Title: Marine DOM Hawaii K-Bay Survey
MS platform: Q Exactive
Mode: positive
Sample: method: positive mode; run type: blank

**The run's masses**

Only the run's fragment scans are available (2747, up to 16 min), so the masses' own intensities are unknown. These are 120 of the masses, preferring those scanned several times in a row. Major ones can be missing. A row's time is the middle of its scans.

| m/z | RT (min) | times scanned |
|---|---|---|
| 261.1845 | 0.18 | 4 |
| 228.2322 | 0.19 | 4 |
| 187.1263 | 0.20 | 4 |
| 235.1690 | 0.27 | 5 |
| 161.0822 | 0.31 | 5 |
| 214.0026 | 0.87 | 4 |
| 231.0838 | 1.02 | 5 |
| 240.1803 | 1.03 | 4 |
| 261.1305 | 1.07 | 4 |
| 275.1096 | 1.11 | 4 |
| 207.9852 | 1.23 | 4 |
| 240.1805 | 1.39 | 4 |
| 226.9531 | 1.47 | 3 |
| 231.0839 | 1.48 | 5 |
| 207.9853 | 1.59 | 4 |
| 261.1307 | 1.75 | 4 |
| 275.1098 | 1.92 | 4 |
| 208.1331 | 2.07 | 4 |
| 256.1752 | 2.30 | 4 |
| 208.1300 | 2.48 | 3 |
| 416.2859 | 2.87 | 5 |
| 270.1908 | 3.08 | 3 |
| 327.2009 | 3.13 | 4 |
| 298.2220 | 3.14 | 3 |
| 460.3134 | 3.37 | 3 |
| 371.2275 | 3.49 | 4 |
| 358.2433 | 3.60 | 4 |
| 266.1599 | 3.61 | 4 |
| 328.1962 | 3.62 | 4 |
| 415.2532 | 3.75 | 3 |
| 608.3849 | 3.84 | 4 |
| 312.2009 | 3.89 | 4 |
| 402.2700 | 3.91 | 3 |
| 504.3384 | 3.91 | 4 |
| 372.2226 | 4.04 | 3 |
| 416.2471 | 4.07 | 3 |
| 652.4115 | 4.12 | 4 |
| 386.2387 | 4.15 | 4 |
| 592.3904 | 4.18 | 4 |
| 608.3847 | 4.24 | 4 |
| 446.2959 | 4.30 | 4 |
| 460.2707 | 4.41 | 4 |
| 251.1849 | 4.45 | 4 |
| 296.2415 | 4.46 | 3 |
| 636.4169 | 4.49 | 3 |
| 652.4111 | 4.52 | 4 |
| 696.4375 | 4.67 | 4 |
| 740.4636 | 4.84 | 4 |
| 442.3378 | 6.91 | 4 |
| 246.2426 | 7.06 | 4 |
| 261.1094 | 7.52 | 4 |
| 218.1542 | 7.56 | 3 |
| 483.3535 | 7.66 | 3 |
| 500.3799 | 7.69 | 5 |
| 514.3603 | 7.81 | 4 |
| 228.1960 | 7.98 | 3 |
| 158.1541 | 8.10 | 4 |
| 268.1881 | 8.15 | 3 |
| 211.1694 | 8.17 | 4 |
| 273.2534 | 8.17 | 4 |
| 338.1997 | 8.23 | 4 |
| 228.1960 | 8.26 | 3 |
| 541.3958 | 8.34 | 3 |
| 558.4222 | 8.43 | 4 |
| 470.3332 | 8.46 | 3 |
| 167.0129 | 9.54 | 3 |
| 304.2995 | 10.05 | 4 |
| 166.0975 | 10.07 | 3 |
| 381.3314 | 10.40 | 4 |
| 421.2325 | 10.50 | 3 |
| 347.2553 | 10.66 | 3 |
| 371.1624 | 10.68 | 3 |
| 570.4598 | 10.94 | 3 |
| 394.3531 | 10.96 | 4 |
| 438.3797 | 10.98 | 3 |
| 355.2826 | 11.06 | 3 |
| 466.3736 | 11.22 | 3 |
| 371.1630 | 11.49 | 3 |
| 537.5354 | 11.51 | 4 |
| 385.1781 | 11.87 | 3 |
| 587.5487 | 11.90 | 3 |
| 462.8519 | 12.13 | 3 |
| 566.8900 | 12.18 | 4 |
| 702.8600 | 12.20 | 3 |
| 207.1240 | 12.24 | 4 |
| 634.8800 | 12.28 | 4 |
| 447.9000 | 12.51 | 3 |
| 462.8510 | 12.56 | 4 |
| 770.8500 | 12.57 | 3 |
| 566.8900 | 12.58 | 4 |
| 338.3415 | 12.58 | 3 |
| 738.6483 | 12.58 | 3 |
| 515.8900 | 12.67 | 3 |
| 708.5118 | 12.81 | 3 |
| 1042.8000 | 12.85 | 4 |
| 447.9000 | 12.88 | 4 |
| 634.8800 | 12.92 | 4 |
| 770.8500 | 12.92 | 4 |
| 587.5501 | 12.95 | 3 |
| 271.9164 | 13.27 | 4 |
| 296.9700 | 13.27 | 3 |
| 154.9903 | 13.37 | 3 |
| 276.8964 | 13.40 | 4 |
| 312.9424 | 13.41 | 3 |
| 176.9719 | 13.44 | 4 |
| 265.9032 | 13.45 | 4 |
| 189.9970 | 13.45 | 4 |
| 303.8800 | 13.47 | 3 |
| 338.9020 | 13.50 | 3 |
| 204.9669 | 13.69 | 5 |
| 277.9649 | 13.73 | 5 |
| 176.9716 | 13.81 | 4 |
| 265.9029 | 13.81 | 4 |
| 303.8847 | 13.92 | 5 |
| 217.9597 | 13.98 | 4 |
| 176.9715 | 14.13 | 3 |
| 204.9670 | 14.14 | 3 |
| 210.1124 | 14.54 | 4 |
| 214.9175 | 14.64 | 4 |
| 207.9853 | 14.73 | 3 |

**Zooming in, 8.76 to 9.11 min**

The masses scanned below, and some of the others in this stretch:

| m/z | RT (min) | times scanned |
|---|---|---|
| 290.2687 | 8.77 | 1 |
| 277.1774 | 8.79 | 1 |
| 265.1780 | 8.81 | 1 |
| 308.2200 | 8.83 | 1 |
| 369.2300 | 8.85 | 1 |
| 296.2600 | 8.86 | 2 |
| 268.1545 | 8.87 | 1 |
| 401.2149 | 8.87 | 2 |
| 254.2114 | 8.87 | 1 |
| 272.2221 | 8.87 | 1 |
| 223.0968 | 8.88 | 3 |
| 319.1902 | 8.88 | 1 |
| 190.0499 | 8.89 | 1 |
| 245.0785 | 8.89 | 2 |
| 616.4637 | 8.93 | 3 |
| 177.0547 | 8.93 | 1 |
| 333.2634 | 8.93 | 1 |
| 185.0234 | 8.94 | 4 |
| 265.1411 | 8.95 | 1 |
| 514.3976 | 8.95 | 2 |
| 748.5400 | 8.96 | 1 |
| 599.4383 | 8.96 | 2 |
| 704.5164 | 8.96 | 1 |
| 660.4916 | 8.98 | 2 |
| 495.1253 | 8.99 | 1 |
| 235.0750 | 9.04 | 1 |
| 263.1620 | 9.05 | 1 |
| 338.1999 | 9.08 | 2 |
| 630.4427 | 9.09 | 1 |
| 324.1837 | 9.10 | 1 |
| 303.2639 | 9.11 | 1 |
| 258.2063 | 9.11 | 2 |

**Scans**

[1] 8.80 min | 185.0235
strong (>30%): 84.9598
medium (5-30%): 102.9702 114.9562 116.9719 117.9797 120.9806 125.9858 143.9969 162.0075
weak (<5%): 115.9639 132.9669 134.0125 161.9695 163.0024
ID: Likely inorganic or metal-containing ion.

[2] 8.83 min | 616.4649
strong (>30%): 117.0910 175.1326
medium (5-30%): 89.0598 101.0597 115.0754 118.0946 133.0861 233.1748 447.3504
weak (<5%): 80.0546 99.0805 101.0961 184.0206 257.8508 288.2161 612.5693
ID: [M+NH4]+ of C30H62O11: PPG (10), CC(O)COC(C)COC(C)COC(C)COC(C)COC(C)COC(C)COC(C)COC(C)COC(C)CO, or an isomer much like it. Likely class: Organooxygen compounds.
Candidates for C30H62O11 [M+NH4]+, with the chance of each: PPG (10), CC(O)COC(C)COC(C)COC(C)COC(C)COC(C)COC(C)COC(C)COC(C)COC(C)CO, p=46%; CC(O)COC(C)COC(C)COC(C)COC(C)COCC(C)OCC(C)OCC(C)OCC(C)OCC(C)O, p=10%; not listed, p=44%
Annotated peaks: 89.0598 C4H9O2+; 101.0597 C5H9O2+; 101.0961 C6H13O+; 115.0754 C6H11O2+; 117.0910 C6H13O2+; 133.0861 C6H13O3+; 175.1326 C9H19O3+; 233.1748 C12H25O4+; 288.2161 C15H30NO4+

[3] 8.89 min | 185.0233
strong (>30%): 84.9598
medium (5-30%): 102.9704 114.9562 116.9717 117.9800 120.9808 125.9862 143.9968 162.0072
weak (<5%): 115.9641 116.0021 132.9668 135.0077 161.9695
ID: Reads as calcium adduct ion (CaC5H9N2O3+).

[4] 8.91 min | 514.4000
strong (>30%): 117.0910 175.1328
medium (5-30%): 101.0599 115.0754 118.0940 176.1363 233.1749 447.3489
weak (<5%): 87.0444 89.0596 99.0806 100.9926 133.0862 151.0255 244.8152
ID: Tentative formulas, best first: C31H52N3O3+ 0.42. Fragments with one fitting formula: 117.0910 C6H13O2+, 115.0754 C6H11O2+, 101.0599 C5H9O2+.

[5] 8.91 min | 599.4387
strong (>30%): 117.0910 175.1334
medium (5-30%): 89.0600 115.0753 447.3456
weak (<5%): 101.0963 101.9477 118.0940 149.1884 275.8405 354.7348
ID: Appears at about the same time as scan 2, and together they fit one molecule, C30H62O11, as [M+NH4]+ there and [M+H]+ here. [M+H]+ of C30H62O11: PPG (10), CC(O)COC(C)COC(C)COC(C)COC(C)COC(C)COC(C)COC(C)COC(C)COC(C)CO, or an isomer much like it. Likely class: Organooxygen compounds.
Candidates for C30H62O11 [M+H]+, with the chance of each: PPG (10), CC(O)COC(C)COC(C)COC(C)COC(C)COC(C)COC(C)COC(C)COC(C)COC(C)CO, p=49%; CC(O)COC(C)COC(C)COC(C)COC(C)COCC(C)OCC(C)OCC(C)OCC(C)OCC(C)O, p=9%; not listed, p=42%
Annotated peaks: 89.0600 C4H9O2+; 115.0753 C6H11O2+; 117.0910 C6H13O2+; 175.1334 C9H19O3+

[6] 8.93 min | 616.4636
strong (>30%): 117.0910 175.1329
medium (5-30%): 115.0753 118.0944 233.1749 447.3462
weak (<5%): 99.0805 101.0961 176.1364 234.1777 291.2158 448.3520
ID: [M+NH4]+ of C30H62O11: PPG (10), CC(O)COC(C)COC(C)COC(C)COC(C)COC(C)COC(C)COC(C)COC(C)COC(C)CO, or an isomer much like it. Likely class: Organooxygen compounds.
Candidates for C30H62O11 [M+NH4]+, with the chance of each: PPG (10), CC(O)COC(C)COC(C)COC(C)COC(C)COC(C)COC(C)COC(C)COC(C)COC(C)CO, p=48%; CC(O)COC(C)COC(C)COC(C)COC(C)COCC(C)OCC(C)OCC(C)OCC(C)OCC(C)O, p=10%; not listed, p=42%
Annotated peaks: 99.0805 C6H11O+; 101.0961 C6H13O+; 115.0753 C6H11O2+; 117.0910 C6H13O2+; 175.1329 C9H19O3+; 233.1749 C12H25O4+

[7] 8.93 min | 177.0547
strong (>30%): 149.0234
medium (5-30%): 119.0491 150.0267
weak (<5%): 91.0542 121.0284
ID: Ion formula C10H9O3+; adduct and structure open. May be an in-source fragment.
Annotated peaks: 119.0491 C8H7O+; 121.0284 C7H5O2+; 149.0234 C8H5O3+

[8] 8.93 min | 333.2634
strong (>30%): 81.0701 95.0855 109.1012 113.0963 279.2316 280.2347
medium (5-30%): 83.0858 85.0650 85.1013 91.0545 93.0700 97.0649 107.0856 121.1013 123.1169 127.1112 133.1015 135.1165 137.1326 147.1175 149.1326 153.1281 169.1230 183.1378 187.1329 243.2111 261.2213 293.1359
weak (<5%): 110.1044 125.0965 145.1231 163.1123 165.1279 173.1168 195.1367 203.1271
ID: C18H37O5+; most likely C18H36O5 as [M+H]+. No structure assigned. Likely class: Fatty Acyls.
Candidates for C18H36O5 [M+H]+, with the chance of each: 9,11,12-trihydroxyoctadecanoic acid, CCCCCCC(O)C(O)CC(O)CCCCCCCC(=O)O, p=9%; 10,11,12-trihydroxyoctadecanoic acid, CCCCCCC(O)C(O)C(O)CCCCCCCCC(=O)O, p=6%; 9,10,12-trihydroxyoctadecanoic acid, CCCCCCC(O)CC(O)C(O)CCCCCCCC(=O)O, p=5%; not listed, p=80%
Annotated peaks: 81.0701 C6H9+; 83.0858 C6H11+; 85.0650 C5H9O+; 85.1013 C6H13+; 91.0545 C7H7+; 93.0700 C7H9+; 95.0855 C7H11+; 97.0649 C6H9O+; 107.0856 C8H11+; 109.1012 C8H13+; 113.0963 C7H13O+; 121.1013 C9H13+; 123.1169 C9H15+; 127.1112 C8H15O+; 133.1015 C10H13+; 135.1165 C10H15+; 137.1326 C10H17+; 145.1231 C8H17O2+; 147.1175 C11H15+; 149.1326 C11H17+; 153.1281 C10H17O+; 163.1123 C11H15O+; 165.1279 C11H17O+; 169.1230 C10H17O2+; 173.1168 C9H17O3+; 183.1378 C11H19O2+; 187.1329 C10H19O3+; 203.1271 C10H19O4+; 243.2111 C18H27+; 261.2213 C18H29O+; 279.2316 C18H31O2+

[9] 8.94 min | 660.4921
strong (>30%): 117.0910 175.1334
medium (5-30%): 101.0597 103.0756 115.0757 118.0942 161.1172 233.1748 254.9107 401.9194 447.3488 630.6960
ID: C32H70NO12+; most likely C32H66O12 as [M+NH4]+. No structure assigned.
Candidates for C32H66O12 [M+NH4]+, with the chance of each: CC(O)COC(C)COC(C)COC(C)COC(C)COC(C)COC(C)COC(C)COC(C)COC(C)COCCO (in silico), p=8%; CC(CO)OCC(C)OCC(C)OCC(C)OCC(C)OCC(C)OCC(C)OCC(C)OCC(C)OCC(C)OCCO (in silico), p=6%; CCOCC(O)COC(C)COC(C)COC(C)COC(C)COC(C)COC(C)COC(C)COC(C)COC(C)CO, p=4%; not listed, p=82%
Annotated peaks: 101.0597 C5H9O2+; 103.0756 C5H11O2+; 115.0757 C6H11O2+; 117.0910 C6H13O2+; 161.1172 C8H17O3+; 175.1334 C9H19O3+; 233.1748 C12H25O4+

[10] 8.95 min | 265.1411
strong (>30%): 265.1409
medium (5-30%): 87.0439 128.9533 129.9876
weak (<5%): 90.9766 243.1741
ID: Ion formula probably C13H22NaO4+. Another ion of the same compound would help confirm this.

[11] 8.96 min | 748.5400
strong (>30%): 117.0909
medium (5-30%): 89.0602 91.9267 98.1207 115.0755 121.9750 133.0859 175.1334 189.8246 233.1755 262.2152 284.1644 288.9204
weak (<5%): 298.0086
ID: C36H78NO14+; most likely C36H74O14 as [M+NH4]+. No structure assigned.
Candidates for C36H74O14 [M+NH4]+, with the chance of each: CC(CO)OCC(C)OCC(C)OCC(C)OCC(C)OCC(C)OCC(C)OCC(C)OCC(C)OCC(C)OCCOCCOCCO (in silico), p=10%; OCCCOCCCOCCCOCCCOCC(COCCCOCCCOCCCOCCCO)OCCCOCCCOCCCO, p=6%; CC(O)COC(C)COC(C)COC(C)COC(C)COC(C)COC(C)COC(C)COC(C)COC(C)COC(C)COC(CO)CO (in silico), p=3%; not listed, p=81%
Annotated peaks: 89.0602 C4H9O2+; 115.0755 C6H11O2+; 117.0909 C6H13O2+; 133.0859 C6H13O3+; 175.1334 C9H19O3+; 233.1755 C12H25O4+; 284.1644 C18H22NO2+

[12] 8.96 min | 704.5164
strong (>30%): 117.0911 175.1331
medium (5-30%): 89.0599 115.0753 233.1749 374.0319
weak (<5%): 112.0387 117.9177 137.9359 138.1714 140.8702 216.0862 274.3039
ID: Fragments with one fitting formula: 117.0911 C6H13O2+, 115.0753 C6H11O2+, 89.0599 C4H9O2+. Commonly read as 89.0599 (polyethylene glycol unit), though other structures fit.

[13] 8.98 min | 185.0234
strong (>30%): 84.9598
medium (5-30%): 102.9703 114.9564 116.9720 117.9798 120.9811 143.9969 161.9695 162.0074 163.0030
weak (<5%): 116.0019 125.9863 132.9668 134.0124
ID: Likely inorganic or metal-containing ion.

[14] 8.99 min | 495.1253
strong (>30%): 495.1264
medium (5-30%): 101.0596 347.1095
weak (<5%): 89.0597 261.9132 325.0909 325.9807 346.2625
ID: Ion formula probably C24H24NaO10+.
Annotated peaks: 89.0597 C4H9O2+; 101.0596 C5H9O2+; 347.1095 C16H20NaO7+; 495.1264 precursor

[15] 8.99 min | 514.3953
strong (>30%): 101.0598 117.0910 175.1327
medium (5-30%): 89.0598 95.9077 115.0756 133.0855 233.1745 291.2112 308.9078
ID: C25H56NO9+; most likely C25H52O9 as [M+NH4]+. No structure assigned. Likely class: Organooxygen compounds.
Candidates for C25H52O9 [M+NH4]+, with the chance of each: COC(C)COC(C)COC(C)COC(C)COC(C)COC(C)COC(C)COC(C)CO, p=16%; COCC(C)OCC(C)OCC(C)OCC(C)OCC(C)OCC(C)OCC(C)OCC(C)O, p=14%; not listed, p=70%
Annotated peaks: 89.0598 C4H9O2+; 101.0598 C5H9O2+; 115.0756 C6H11O2+; 117.0910 C6H13O2+; 133.0855 C6H13O3+; 175.1327 C9H19O3+; 233.1745 C12H25O4+

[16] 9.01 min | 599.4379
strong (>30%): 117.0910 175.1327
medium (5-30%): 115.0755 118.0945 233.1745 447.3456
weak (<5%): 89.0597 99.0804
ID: Elutes with scan 2, and the two masses fit one molecule, C30H62O11, as [M+NH4]+ there and [M+H]+ here. Tentatively PPG (10), CC(O)COC(C)COC(C)COC(C)COC(C)COC(C)COC(C)COC(C)COC(C)COC(C)CO (C30H62O11, [M+H]+). Likely class: Organooxygen compounds.
Candidates for C30H62O11 [M+H]+, with the chance of each: PPG (10), CC(O)COC(C)COC(C)COC(C)COC(C)COC(C)COC(C)COC(C)COC(C)COC(C)CO, p=50%; CC(O)COC(C)COC(C)COC(C)COC(C)COCC(C)OCC(C)OCC(C)OCC(C)OCC(C)O, p=9%; not listed, p=41%
Annotated peaks: 89.0597 C4H9O2+; 115.0755 C6H11O2+; 117.0910 C6H13O2+; 175.1327 C9H19O3+; 233.1745 C12H25O4+

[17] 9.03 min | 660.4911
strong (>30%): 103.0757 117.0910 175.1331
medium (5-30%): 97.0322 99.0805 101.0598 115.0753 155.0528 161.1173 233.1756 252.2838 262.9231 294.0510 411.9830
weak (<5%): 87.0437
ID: C32H70NO12+; most likely C32H66O12 as [M+NH4]+. No structure assigned.
Candidates for C32H66O12 [M+NH4]+, with the chance of each: CC(O)COC(C)COC(C)COC(C)COC(C)COC(C)COC(C)COC(C)COC(C)COC(C)COCCO (in silico), p=8%; CC(CO)OCC(C)OCC(C)OCC(C)OCC(C)OCC(C)OCC(C)OCC(C)OCC(C)OCC(C)OCCO (in silico), p=6%; CCOCC(O)COC(C)COC(C)COC(C)COC(C)COC(C)COC(C)COC(C)COC(C)COC(C)CO, p=4%; not listed, p=82%
Annotated peaks: 87.0437 C4H7O2+; 99.0805 C6H11O+; 101.0598 C5H9O2+; 103.0757 C5H11O2+; 115.0753 C6H11O2+; 117.0910 C6H13O2+; 161.1173 C8H17O3+; 175.1331 C9H19O3+; 233.1756 C12H25O4+

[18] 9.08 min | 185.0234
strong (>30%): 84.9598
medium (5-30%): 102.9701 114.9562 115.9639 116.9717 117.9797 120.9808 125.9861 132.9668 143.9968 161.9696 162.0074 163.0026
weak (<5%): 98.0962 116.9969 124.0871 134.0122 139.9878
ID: Likely inorganic or metal-containing ion.

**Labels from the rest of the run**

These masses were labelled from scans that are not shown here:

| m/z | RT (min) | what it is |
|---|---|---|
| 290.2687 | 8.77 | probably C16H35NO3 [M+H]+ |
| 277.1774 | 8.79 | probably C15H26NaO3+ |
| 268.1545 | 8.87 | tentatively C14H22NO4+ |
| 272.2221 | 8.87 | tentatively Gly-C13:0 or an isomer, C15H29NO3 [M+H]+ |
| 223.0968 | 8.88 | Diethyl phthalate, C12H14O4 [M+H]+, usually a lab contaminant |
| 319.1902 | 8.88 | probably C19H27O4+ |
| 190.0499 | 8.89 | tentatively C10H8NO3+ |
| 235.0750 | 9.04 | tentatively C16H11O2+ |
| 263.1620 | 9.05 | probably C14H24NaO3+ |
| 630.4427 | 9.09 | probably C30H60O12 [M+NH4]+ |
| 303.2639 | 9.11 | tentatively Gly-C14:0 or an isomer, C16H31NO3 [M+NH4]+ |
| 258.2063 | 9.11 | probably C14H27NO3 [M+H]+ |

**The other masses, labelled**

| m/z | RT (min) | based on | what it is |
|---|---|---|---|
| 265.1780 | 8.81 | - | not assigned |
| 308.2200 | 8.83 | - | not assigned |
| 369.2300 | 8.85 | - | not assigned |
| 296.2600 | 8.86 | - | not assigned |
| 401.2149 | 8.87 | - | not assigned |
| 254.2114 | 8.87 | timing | probably [M+H-H2O]+ of the molecule that gives 272.2221 (tentatively Gly-C13:0 or an isomer) |
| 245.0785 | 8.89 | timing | probably [M+Na]+ of the molecule that gives 223.0968 (Diethyl phthalate), usually a lab contaminant |
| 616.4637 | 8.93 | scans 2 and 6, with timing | probably [M+NH4]+ of the molecule that gives 599.4383 (PPG (10) or an isomer), usually a lab contaminant |
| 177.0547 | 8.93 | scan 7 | C10H9O3+ |
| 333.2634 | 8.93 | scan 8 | probably C18H36O5 [M+H]+ |
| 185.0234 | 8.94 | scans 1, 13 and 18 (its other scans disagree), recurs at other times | probably an inorganic or metal-containing ion (perhaps background, or a peak's tail) |
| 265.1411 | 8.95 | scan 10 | tentatively C13H22NaO4+ |
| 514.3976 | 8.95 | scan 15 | probably C25H52O9 [M+NH4]+, in a PEG-type series, so probably a contaminant |
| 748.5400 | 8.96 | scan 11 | probably C36H74O14 [M+NH4]+ |
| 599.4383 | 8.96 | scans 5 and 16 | PPG (10) or an isomer, C30H62O11 [M+H]+, usually a lab contaminant |
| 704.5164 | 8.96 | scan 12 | not assigned |
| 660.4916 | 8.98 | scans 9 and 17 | probably C32H66O12 [M+NH4]+ |
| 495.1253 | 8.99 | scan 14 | tentatively C24H24NaO10+ |
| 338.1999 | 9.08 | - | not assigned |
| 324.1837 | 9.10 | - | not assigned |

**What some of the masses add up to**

- At 8.87 min, 2 masses probably come from one molecule, tentatively Gly-C13:0 or an isomer (C15H29NO3): 272.2221 [M+H]+ and 254.2114 [M+H-H2O]+.
- At 8.88 min, 2 masses probably come from one molecule, Diethyl phthalate (C12H14O4), usually a lab contaminant: 223.0968 [M+H]+ and 245.0785 [M+Na]+.
- At 8.96 min, 2 masses probably come from one molecule, PPG (10) or an isomer (C30H62O11), usually a lab contaminant: 599.4383 [M+H]+ and 616.4637 [M+NH4]+.